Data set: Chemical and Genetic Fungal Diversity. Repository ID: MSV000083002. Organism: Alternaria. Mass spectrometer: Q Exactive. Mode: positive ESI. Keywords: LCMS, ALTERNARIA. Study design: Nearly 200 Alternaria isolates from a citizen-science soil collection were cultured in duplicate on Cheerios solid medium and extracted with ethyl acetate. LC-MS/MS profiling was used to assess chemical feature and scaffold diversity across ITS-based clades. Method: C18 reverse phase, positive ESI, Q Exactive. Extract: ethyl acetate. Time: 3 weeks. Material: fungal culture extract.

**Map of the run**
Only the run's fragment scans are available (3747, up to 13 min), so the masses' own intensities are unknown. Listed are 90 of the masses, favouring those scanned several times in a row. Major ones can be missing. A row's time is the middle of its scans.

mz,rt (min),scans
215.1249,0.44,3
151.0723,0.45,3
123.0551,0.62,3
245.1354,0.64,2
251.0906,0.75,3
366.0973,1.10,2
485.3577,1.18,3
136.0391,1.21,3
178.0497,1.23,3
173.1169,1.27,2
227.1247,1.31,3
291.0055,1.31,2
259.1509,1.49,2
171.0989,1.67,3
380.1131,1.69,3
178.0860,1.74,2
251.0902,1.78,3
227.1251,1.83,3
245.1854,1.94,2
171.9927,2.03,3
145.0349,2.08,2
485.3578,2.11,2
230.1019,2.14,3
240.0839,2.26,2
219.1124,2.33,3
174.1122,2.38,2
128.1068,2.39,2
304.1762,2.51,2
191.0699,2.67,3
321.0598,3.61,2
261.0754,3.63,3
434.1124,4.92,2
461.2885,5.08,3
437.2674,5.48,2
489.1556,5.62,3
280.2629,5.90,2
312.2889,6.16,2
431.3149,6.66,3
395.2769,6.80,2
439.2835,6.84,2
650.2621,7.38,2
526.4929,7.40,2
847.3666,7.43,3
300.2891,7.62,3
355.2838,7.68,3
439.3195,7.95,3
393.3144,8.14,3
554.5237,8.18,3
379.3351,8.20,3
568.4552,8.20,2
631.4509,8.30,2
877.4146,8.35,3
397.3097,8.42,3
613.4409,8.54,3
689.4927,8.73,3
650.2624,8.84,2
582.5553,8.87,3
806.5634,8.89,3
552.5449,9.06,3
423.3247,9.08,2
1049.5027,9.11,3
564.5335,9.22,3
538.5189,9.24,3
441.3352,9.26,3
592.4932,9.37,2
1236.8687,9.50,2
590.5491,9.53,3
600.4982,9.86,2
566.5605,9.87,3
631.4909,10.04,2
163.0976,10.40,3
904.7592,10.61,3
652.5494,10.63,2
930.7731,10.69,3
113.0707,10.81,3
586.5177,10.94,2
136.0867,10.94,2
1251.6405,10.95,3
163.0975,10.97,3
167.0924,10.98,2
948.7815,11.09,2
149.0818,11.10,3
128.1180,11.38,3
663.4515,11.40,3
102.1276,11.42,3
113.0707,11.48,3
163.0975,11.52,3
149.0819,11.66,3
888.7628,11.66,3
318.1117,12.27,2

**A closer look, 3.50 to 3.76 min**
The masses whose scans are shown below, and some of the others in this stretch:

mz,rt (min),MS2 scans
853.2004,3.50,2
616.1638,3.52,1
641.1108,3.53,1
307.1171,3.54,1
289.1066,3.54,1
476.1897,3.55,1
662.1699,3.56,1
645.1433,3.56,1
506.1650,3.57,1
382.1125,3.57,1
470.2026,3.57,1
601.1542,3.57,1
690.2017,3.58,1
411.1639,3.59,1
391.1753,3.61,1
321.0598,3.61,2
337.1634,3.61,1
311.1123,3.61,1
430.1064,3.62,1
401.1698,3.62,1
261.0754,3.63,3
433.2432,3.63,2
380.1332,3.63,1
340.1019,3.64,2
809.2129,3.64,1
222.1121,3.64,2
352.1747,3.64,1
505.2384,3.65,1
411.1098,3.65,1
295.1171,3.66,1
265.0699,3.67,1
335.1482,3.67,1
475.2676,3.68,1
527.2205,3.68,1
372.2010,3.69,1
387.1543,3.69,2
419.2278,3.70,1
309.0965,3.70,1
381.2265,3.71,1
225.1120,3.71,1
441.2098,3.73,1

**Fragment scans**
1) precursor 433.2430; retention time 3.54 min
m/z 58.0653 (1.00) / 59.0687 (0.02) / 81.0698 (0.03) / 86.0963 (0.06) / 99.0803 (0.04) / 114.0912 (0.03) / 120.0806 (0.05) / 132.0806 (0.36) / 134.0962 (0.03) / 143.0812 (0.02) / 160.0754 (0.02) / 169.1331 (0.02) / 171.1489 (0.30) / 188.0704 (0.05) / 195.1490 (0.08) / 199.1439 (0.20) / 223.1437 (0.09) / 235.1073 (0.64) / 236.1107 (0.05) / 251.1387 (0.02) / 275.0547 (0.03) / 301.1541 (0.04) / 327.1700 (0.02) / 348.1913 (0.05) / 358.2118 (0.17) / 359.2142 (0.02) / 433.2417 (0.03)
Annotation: Ion C22H33N4O5+, likely [M+H]+ of C22H32N4O5; structure open. Likely class: Carboxylic acids and derivatives.
Peaks:
m/z 433.2417 C22H33N4O5+ precursor
m/z 358.2118 C20H28N3O3+
m/z 348.1913 C18H26N3O4+
m/z 235.1073 C12H15N2O3+
m/z 223.1437 C12H19N2O2+
m/z 199.1439 C10H19N2O2+
m/z 195.1490 C11H19N2O+
m/z 188.0704 C11H10NO2+
m/z 171.1489 C9H19N2O+
m/z 132.0806 C9H10N+
m/z 120.0806 C8H10N+
m/z 86.0963 C5H12N+
m/z 58.0653 C3H8N+

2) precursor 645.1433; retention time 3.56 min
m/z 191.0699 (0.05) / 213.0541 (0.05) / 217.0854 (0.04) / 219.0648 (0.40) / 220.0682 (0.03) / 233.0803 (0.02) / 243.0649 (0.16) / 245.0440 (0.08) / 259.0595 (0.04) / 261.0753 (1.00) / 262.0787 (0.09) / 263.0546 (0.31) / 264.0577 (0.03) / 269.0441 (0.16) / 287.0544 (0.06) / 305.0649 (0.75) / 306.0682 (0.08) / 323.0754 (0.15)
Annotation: Composition C30H29O16+; not identified further.
Peaks:
m/z 323.0754 C15H15O8+
m/z 305.0649 C15H13O7+
m/z 287.0544 C15H11O6+
m/z 269.0441 C15H9O5+
m/z 263.0546 C13H11O6+
m/z 261.0753 C14H13O5+
m/z 245.0440 C13H9O5+
m/z 243.0649 C14H11O4+
m/z 219.0648 C12H11O4+
m/z 213.0541 C13H9O3+
m/z 191.0699 C11H11O3+

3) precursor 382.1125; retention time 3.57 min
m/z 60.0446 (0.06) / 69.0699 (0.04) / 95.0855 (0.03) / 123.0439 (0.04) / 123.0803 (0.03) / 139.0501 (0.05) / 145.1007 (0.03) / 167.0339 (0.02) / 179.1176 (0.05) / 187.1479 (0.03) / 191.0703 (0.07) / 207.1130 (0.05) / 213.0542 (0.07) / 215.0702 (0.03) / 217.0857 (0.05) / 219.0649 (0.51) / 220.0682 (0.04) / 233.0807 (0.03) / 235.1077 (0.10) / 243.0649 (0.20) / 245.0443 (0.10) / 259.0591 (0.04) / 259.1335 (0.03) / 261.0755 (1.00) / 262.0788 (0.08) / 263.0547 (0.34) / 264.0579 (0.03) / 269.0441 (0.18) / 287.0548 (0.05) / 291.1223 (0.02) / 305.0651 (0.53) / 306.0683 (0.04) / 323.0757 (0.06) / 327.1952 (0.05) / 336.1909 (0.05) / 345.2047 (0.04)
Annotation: Ion C17H20NO9+, likely [M+NH4]+ of C17H16O9; structure open.
Peaks:
m/z 323.0757 C15H15O8+
m/z 305.0651 C15H13O7+
m/z 287.0548 C15H11O6+
m/z 269.0441 C15H9O5+
m/z 263.0547 C13H11O6+
m/z 261.0755 C14H13O5+
m/z 259.0591 C14H11O5+
m/z 245.0443 C13H9O5+
m/z 243.0649 C14H11O4+
m/z 219.0649 C12H11O4+
m/z 217.0857 C13H13O3+
m/z 213.0542 C13H9O3+
m/z 191.0703 C11H11O3+
m/z 69.0699 C5H9+

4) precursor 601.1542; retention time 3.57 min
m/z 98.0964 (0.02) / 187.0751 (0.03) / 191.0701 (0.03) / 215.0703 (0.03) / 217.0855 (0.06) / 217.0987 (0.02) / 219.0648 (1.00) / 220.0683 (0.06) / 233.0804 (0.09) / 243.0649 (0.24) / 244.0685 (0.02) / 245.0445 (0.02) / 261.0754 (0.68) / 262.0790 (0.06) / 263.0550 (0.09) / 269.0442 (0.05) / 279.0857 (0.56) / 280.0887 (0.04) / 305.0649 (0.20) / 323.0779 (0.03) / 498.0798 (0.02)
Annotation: Tentative composition C29H29O14+.
Peaks:
m/z 305.0649 C15H13O7+
m/z 279.0857 C14H15O6+
m/z 269.0442 C15H9O5+
m/z 263.0550 C13H11O6+
m/z 261.0754 C14H13O5+
m/z 243.0649 C14H11O4+
m/z 233.0804 C13H13O4+
m/z 219.0648 C12H11O4+
m/z 217.0855 C13H13O3+

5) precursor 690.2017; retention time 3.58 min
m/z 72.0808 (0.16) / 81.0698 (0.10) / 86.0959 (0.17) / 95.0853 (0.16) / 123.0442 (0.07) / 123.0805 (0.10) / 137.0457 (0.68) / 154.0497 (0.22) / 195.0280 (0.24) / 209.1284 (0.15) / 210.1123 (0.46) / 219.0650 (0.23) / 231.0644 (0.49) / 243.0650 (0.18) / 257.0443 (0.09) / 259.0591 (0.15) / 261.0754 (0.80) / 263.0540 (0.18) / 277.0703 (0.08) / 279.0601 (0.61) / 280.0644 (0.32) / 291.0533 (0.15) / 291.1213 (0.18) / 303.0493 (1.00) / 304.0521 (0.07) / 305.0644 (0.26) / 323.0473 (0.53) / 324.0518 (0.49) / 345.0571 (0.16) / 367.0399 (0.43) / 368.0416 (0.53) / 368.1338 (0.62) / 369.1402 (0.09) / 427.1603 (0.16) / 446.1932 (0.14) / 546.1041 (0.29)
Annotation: Small ions: 154.0497 C7H8NO3+, 137.0457 C5H5N4O+, 123.0805 C8H11O+, 123.0442 C7H7O2+, 95.0853 C7H11+, 86.0959 C5H12N+, 81.0698 C6H9+, 72.0808 C4H10N+.

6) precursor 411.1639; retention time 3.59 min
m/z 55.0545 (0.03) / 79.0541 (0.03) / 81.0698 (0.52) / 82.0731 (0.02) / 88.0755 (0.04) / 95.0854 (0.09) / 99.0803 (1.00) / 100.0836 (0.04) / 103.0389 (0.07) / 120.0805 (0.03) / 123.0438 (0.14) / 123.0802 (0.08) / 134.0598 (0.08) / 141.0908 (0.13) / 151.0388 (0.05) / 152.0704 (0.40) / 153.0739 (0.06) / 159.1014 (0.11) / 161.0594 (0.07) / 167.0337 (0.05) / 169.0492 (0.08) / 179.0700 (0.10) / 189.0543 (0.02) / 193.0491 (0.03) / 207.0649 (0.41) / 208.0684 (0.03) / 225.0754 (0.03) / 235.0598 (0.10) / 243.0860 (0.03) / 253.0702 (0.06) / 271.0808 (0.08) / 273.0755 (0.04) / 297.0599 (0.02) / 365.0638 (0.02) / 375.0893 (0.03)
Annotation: Ion C20H27O9+, likely [M+H]+ of C20H26O9; structure open.
Peaks:
m/z 271.0808 C12H15O7+
m/z 253.0702 C12H13O6+
m/z 235.0598 C12H11O5+
m/z 207.0649 C11H11O4+
m/z 179.0700 C10H11O3+
m/z 169.0492 C8H9O4+
m/z 167.0337 C8H7O4+
m/z 161.0594 C10H9O2+
m/z 159.1014 C8H15O3+
m/z 151.0388 C8H7O3+
m/z 141.0908 C8H13O2+
m/z 123.0802 C8H11O+
m/z 123.0438 C7H7O2+
m/z 103.0389 C4H7O3+
m/z 99.0803 C6H11O+
m/z 95.0854 C7H11+
m/z 81.0698 C6H9+

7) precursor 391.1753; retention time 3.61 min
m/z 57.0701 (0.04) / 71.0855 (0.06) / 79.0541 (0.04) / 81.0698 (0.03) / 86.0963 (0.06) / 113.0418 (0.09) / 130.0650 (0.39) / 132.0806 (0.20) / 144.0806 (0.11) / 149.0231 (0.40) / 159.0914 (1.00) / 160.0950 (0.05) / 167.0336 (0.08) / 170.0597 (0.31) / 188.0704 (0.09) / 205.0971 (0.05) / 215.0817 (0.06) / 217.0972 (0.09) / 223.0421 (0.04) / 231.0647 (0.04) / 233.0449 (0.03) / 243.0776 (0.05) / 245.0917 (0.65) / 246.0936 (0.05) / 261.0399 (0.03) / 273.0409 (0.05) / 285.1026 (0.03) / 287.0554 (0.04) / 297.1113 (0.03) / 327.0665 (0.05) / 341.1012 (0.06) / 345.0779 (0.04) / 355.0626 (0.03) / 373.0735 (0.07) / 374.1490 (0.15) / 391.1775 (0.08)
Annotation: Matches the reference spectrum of H-trp-trp-oh. Formula C22H22N4O3, ion [M+H]+, structure NC(Cc1c[nH]c2ccccc12)C(=O)NC(Cc1c[nH]c2ccccc12)C(=O)O. Belongs to Carboxylic acids and derivatives.
Peaks:
m/z 391.1775 C22H23N4O3+ precursor
m/z 374.1490 C22H20N3O3+
m/z 285.1026 C19H13N2O+
m/z 245.0917 C13H13N2O3+
m/z 217.0972 C12H13N2O2+
m/z 215.0817 C12H11N2O2+
m/z 205.0971 C11H13N2O2+ (*NC(Cc1c[nH]c2ccccc12)C(=O)O)
m/z 188.0704 C11H10NO2+ (*C(Cc1c[nH]c2ccccc12)C(=O)O)
m/z 170.0597 C11H8NO+
m/z 159.0914 C10H11N2+ tryptophan immonium
m/z 149.0231 C8H5O3+
m/z 144.0806 C10H10N+
m/z 132.0806 C9H10N+ (*Cc1c[nH]c2ccccc12)
m/z 130.0650 C9H8N+ indolylmethyl (quinolinium)
m/z 86.0963 C5H12N+
m/z 71.0855 C5H11+
m/z 57.0701 C4H9+

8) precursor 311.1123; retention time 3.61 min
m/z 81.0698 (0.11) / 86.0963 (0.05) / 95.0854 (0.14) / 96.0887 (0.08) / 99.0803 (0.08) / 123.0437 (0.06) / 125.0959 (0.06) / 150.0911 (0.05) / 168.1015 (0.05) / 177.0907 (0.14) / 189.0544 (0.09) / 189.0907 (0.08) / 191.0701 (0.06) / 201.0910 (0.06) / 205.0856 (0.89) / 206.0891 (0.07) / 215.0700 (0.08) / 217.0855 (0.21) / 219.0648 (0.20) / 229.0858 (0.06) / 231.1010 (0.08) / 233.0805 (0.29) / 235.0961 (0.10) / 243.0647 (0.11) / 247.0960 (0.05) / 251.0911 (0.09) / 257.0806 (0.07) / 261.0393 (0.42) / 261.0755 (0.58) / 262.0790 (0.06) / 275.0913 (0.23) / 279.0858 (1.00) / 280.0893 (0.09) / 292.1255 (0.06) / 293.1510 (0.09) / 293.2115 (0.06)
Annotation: Ion C15H19O7+, likely [M+H]+ of C15H18O7; structure open.
Peaks:
m/z 279.0858 C14H15O6+
m/z 275.0913 C15H15O5+
m/z 261.0755 C14H13O5+
m/z 257.0806 C15H13O4+
m/z 251.0911 C13H15O5+
m/z 247.0960 C14H15O4+
m/z 243.0647 C14H11O4+
m/z 235.0961 C13H15O4+
m/z 233.0805 C13H13O4+
m/z 231.1010 C14H15O3+
m/z 229.0858 C14H13O3+
m/z 219.0648 C12H11O4+
m/z 217.0855 C13H13O3+
m/z 215.0700 C13H11O3+
m/z 205.0856 C12H13O3+
m/z 201.0910 C13H13O2+
m/z 191.0701 C11H11O3+
m/z 189.0907 C12H13O2+
m/z 189.0544 C11H9O3+
m/z 177.0907 C11H13O2+
m/z 125.0959 C8H13O+
m/z 123.0437 C7H7O2+
m/z 99.0803 C6H11O+
m/z 95.0854 C7H11+
m/z 81.0698 C6H9+

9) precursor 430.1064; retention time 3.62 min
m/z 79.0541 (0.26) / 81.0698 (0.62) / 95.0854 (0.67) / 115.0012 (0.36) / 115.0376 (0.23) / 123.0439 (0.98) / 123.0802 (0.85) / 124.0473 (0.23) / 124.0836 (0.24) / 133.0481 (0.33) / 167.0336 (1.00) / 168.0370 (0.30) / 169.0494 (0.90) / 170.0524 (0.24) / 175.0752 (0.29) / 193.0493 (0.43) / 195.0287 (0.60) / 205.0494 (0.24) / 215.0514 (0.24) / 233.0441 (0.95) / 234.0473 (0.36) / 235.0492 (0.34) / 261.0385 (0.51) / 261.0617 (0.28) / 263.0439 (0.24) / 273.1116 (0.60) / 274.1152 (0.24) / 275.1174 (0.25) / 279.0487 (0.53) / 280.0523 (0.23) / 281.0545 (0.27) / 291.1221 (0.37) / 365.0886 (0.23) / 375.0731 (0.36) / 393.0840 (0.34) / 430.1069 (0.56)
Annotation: Small ions: 169.0494 C8H9O4+, 123.0802 C8H11O+, 123.0439 C7H7O2+, 95.0854 C7H11+, 81.0698 C6H9+, 79.0541 C6H7+. Candidate ion formulas, none certain: C20H20N3O6S+, score 0.13.

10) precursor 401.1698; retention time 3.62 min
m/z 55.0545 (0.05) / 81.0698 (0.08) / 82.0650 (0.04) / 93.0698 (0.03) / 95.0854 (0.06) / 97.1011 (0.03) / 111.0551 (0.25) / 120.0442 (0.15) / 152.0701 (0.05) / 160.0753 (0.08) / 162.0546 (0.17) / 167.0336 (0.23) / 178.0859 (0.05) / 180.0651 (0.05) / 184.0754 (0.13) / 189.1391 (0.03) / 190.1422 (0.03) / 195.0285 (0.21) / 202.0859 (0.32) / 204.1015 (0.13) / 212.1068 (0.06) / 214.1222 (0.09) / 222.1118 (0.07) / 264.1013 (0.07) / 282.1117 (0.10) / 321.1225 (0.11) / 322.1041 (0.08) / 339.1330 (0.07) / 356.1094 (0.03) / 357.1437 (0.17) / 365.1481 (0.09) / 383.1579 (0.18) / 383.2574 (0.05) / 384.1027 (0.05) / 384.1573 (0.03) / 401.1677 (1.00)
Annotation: Level 4: C21H25N2O6+.
Peaks:
m/z 401.1677 C21H25N2O6+ precursor
m/z 365.1481 C21H21N2O4+
m/z 357.1437 C19H21N2O5+
m/z 339.1330 C19H19N2O4+
m/z 321.1225 C19H17N2O3+
m/z 282.1117 C17H16NO3+
m/z 264.1013 C17H14NO2+
m/z 222.1118 C12H16NO3+
m/z 214.1222 C14H16NO+
m/z 212.1068 C14H14NO+
m/z 204.1015 C12H14NO2+
m/z 202.0859 C12H12NO2+
m/z 195.0285 C9H7O5+
m/z 189.1391 C12H17N2+
m/z 184.0754 C12H10NO+
m/z 180.0651 C9H10NO3+
m/z 178.0859 C10H12NO2+
m/z 167.0336 C8H7O4+
m/z 162.0546 C9H8NO2+
m/z 160.0753 C10H10NO+
m/z 152.0701 C8H10NO2+
m/z 120.0442 C7H6NO+
m/z 111.0551 C5H7N2O+
m/z 97.1011 C7H13+
m/z 95.0854 C7H11+
m/z 93.0698 C7H9+
m/z 82.0650 C5H8N+
m/z 81.0698 C6H9+
m/z 55.0545 C4H7+

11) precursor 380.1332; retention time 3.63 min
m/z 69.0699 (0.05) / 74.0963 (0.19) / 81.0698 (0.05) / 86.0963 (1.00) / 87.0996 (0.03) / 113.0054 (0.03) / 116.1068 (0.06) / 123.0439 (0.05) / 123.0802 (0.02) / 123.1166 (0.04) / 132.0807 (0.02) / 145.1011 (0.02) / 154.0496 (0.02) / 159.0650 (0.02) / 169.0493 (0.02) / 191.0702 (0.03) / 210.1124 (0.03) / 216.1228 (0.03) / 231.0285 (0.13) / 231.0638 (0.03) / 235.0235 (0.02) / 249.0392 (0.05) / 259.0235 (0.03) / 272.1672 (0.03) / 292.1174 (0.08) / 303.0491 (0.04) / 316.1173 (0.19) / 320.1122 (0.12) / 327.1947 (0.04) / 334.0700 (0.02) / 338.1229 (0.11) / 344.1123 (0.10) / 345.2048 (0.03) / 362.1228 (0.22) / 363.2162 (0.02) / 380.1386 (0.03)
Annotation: Composition C18H22NO8+; not identified further.
Peaks:
m/z 362.1228 C18H20NO7+
m/z 344.1123 C18H18NO6+
m/z 338.1229 C16H20NO7+
m/z 320.1122 C16H18NO6+
m/z 316.1173 C17H18NO5+
m/z 292.1174 C15H18NO5+
m/z 249.0392 C12H9O6+
m/z 231.0285 C12H7O5+
m/z 123.0439 C7H7O2+
m/z 116.1068 C6H14NO+
m/z 86.0963 C5H12N+
m/z 81.0698 C6H9+
m/z 74.0963 C4H12N+
m/z 69.0699 C5H9+

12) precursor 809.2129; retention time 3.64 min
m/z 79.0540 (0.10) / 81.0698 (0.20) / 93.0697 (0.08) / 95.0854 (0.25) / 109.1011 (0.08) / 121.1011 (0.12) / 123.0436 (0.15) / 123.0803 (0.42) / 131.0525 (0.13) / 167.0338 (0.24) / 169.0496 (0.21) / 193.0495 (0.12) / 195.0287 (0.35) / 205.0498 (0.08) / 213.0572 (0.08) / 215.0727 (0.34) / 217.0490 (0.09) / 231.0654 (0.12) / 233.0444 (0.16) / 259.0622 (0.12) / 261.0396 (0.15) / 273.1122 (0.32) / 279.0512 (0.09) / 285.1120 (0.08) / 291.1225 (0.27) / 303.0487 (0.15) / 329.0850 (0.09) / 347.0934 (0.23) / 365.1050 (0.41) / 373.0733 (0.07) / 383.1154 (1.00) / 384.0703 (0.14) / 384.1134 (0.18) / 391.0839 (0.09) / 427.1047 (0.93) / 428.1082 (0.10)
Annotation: Small ions: 169.0496 C8H9O4+, 123.0803 C8H11O+, 123.0436 C7H7O2+, 109.1011 C8H13+, 95.0854 C7H11+, 93.0697 C7H9+, 81.0698 C6H9+, 79.0540 C6H7+.

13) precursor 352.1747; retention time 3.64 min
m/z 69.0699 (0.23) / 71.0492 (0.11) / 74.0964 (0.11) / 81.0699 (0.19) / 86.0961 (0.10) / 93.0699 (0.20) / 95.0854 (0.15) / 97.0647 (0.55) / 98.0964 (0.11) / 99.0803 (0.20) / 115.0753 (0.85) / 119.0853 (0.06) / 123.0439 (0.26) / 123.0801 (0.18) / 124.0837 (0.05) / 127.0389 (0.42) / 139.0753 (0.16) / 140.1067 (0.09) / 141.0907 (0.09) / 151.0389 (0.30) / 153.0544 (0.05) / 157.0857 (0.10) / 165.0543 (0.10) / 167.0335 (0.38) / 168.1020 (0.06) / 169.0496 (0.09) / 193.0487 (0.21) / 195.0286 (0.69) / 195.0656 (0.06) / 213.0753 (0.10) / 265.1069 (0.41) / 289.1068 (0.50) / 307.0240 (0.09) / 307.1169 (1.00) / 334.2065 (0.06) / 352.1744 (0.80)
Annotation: Composition C18H26NO6+; not identified further.
Peaks:
m/z 352.1744 C18H26NO6+ precursor
m/z 307.1169 C16H19O6+
m/z 289.1068 C16H17O5+
m/z 265.1069 C14H17O5+
m/z 213.0753 C10H13O5+
m/z 195.0656 C10H11O4+
m/z 195.0286 C9H7O5+
m/z 193.0487 C10H9O4+
m/z 169.0496 C8H9O4+
m/z 168.1020 C9H14NO2+
m/z 167.0335 C8H7O4+
m/z 165.0543 C9H9O3+
m/z 157.0857 C8H13O3+
m/z 153.0544 C8H9O3+
m/z 151.0389 C8H7O3+
m/z 141.0907 C8H13O2+
m/z 140.1067 C8H14NO+
m/z 139.0753 C8H11O2+
m/z 127.0389 C6H7O3+
m/z 123.0801 C8H11O+
m/z 123.0439 C7H7O2+
m/z 119.0853 C9H11+
m/z 115.0753 C6H11O2+
m/z 99.0803 C6H11O+
m/z 98.0964 C6H12N+
m/z 97.0647 C6H9O+
m/z 95.0854 C7H11+
m/z 93.0699 C7H9+
m/z 86.0961 C5H12N+
m/z 81.0699 C6H9+
m/z 74.0964 C4H12N+
m/z 71.0492 C4H7O+
m/z 69.0699 C5H9+

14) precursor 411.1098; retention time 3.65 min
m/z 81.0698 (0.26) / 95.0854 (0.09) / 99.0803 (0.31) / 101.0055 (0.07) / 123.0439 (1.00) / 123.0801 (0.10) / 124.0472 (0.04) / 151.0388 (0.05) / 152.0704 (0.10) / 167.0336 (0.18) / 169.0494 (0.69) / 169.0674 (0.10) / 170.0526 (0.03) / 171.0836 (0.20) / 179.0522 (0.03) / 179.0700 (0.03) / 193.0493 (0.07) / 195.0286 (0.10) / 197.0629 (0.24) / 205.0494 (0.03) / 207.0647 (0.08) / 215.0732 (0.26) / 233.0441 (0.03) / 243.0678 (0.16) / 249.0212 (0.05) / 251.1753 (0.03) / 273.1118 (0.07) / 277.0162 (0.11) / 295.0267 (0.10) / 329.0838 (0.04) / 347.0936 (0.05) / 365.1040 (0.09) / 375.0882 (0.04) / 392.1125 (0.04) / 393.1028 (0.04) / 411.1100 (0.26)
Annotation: Ion C19H23O8S+, likely [M+H]+ of C19H22O8S; structure open.
Possible structures for C19H22O8S [M+H]+ (probability):
Cyclothiocurvularin A, CC1CCCC2SCC(O)(C(=O)O)C2C(=O)c2c(O)cc(O)cc2CC(=O)O1, p=0.30
none of these, p=0.70
Peaks:
m/z 411.1100 C19H23O8S+ precursor
m/z 365.1040 C18H21O6S+
m/z 347.0936 C18H19O5S+
m/z 329.0838 C18H17O4S+
m/z 295.0267 C13H11O6S+
m/z 277.0162 C13H9O5S+
m/z 273.1118 C16H17O4+
m/z 249.0212 C12H9O4S+
m/z 243.0678 C11H15O4S+
m/z 215.0732 C10H15O3S+
m/z 207.0647 C11H11O4+
m/z 197.0629 C10H13O2S+
m/z 195.0286 C9H7O5+
m/z 193.0493 C10H9O4+
m/z 171.0836 C9H15OS+
m/z 169.0674 C9H13OS+
m/z 169.0494 C8H9O4+
m/z 167.0336 C8H7O4+
m/z 151.0388 C8H7O3+
m/z 123.0801 C8H11O+
m/z 123.0439 C7H7O2+
m/z 101.0055 C4H5OS+
m/z 99.0803 C6H11O+
m/z 95.0854 C7H11+
m/z 81.0698 C6H9+

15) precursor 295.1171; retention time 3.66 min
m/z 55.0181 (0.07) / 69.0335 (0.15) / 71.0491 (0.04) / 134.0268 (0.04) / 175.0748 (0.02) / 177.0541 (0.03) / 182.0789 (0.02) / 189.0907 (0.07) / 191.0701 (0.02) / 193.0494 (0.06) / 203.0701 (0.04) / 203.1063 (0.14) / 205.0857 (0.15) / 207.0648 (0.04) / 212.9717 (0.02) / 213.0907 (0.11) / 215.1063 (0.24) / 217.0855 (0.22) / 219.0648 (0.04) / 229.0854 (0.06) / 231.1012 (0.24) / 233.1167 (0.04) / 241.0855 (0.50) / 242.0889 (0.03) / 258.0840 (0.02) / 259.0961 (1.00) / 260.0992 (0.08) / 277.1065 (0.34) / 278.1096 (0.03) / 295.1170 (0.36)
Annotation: Ion C15H19O6+, likely [M+H]+ of C15H18O6; structure open.
Possible structures for C15H18O6 [M+H]+ (probability):
COc1cc(O)c2c(c1)C1CC(O)C(O)CC1(C)OC2=O, p=0.29
Scytalol A, COc1cc(O)c2c(c1)C(O)C1CC(C)(O)OCC1C2=O, p=0.03
none of these, p=0.68
Peaks:
m/z 295.1170 C15H19O6+ precursor
m/z 277.1065 C15H17O5+
m/z 259.0961 C15H15O4+
m/z 241.0855 C15H13O3+
m/z 231.1012 C14H15O3+
m/z 229.0854 C14H13O3+
m/z 219.0648 C12H11O4+
m/z 217.0855 C13H13O3+
m/z 215.1063 C14H15O2+
m/z 213.0907 C14H13O2+
m/z 207.0648 C11H11O4+
m/z 205.0857 C12H13O3+
m/z 203.1063 C13H15O2+
m/z 193.0494 C10H9O4+
m/z 189.0907 C12H13O2+
m/z 69.0335 C4H5O+
m/z 55.0181 C3H3O+

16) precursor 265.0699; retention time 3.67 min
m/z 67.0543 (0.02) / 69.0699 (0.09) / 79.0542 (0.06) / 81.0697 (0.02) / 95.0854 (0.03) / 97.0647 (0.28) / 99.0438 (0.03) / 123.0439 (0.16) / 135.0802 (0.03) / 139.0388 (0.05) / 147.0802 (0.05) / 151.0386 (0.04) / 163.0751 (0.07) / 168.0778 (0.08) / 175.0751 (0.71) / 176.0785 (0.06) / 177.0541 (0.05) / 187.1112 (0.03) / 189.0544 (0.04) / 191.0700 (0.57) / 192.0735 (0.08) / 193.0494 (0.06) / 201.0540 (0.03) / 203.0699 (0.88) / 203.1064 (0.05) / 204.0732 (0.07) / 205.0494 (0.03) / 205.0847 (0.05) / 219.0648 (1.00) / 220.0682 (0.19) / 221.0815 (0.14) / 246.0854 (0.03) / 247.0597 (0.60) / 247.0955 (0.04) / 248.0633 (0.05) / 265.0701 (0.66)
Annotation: Ion C13H13O6+, likely [M+H]+ of C13H12O6; structure open.
Possible structures for C13H12O6 [M+H]+ (probability):
COc1cc(O)c2c(c1)C1OC(=O)CC1(C)OC2=O, p=0.14
none of these, p=0.86
Peaks:
m/z 265.0701 C13H13O6+ precursor
m/z 247.0597 C13H11O5+
m/z 219.0648 C12H11O4+
m/z 203.0699 C12H11O3+
m/z 193.0494 C10H9O4+
m/z 191.0700 C11H11O3+
m/z 177.0541 C10H9O3+
m/z 175.0751 C11H11O2+
m/z 163.0751 C10H11O2+
m/z 151.0386 C8H7O3+
m/z 147.0802 C10H11O+
m/z 139.0388 C7H7O3+
m/z 123.0439 C7H7O2+
m/z 97.0647 C6H9O+
m/z 79.0542 C6H7+
m/z 69.0699 C5H9+

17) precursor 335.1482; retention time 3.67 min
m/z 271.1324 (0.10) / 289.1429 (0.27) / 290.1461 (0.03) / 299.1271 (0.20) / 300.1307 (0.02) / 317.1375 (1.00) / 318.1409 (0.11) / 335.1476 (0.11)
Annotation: Ion C18H23O6+, likely [M+H]+ of C18H22O6; structure open.
Possible structures for C18H22O6 [M+H]+ (probability):
6'-hydroxypestalotiopsone C, CC(O)CCCCCc1cc(=O)c2c(CC(=O)O)cc(O)cc2o1, p=0.19
Monocillin V, CC1CC2OC2CCCCC(=O)Cc2cc(O)cc(O)c2C(=O)O1, p=0.05
none of these, p=0.76
Peaks:
m/z 335.1476 C18H23O6+ precursor
m/z 317.1375 C18H21O5+
m/z 299.1271 C18H19O4+
m/z 289.1429 C17H21O4+
m/z 271.1324 C17H19O3+

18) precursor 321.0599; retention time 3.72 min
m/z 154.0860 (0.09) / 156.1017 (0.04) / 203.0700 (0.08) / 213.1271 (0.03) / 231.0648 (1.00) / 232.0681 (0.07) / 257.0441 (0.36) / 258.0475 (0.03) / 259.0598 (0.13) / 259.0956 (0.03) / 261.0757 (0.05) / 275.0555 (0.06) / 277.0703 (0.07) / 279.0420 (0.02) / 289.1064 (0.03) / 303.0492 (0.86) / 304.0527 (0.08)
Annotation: Composition C15H13O8+; not identified further. Likely class: Benzene and substituted derivatives.
Peaks:
m/z 303.0492 C15H11O7+
m/z 277.0703 C14H13O6+
m/z 275.0555 C14H11O6+
m/z 259.0598 C14H11O5+
m/z 257.0441 C14H9O5+
m/z 231.0648 C13H11O4+
m/z 203.0700 C12H11O3+

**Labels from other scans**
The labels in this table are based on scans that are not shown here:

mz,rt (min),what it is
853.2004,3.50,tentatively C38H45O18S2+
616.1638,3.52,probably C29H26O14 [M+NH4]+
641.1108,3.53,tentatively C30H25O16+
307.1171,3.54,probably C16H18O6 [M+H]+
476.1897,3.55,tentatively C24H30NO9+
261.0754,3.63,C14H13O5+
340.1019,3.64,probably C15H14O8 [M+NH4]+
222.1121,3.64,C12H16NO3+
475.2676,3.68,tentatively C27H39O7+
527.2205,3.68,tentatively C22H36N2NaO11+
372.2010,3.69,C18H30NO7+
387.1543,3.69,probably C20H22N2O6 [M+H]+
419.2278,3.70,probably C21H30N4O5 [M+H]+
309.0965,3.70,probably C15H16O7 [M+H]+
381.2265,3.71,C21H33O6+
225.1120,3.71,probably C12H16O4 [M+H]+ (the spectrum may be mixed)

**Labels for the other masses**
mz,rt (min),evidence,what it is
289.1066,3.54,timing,probably [M+H-H2O]+ of the molecule that gives 307.1171 (C16H18O6)
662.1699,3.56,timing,probably [2M+NH4]+ of the molecule that gives 340.1019 (C15H14O8)
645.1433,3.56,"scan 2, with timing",probably [2M+H]+ of the molecule that gives 340.1019 (C15H14O8)
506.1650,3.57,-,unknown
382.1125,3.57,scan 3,probably C17H16O9 [M+NH4]+
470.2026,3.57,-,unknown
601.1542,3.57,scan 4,tentatively C29H29O14+
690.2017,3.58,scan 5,unknown
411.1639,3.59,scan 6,probably C20H26O9 [M+H]+
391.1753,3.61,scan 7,"putatively H-trp-trp-oh, C22H22N4O3 [M+H]+"
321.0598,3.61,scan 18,C15H13O8+
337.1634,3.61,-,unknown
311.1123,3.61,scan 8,probably C15H18O7 [M+H]+
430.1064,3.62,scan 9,unknown
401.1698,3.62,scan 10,C21H25N2O6+
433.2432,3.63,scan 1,probably C22H32N4O5 [M+H]+
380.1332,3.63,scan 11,C18H22NO8+
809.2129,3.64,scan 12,unknown
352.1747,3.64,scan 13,C18H26NO6+
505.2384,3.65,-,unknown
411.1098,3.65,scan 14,probably C19H22O8S [M+H]+
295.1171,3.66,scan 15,probably C15H18O6 [M+H]+
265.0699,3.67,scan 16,probably C13H12O6 [M+H]+
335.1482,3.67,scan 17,probably C18H22O6 [M+H]+
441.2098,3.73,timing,probably [M+Na]+ of the molecule that gives 419.2278 (C21H30N4O5)

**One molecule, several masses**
- At 3.54 min, 2 masses probably come from one molecule, C16H18O6: 307.1171 [M+H]+ and 289.1066 [M+H-H2O]+.
- At 3.64 min, 3 masses probably come from one molecule, C15H14O8: 340.1019 [M+NH4]+, 645.1433 [2M+H]+ and 662.1699 [2M+NH4]+.
- At 3.70 min, 2 masses probably come from one molecule, C21H30N4O5: 419.2278 [M+H]+ and 441.2098 [M+Na]+.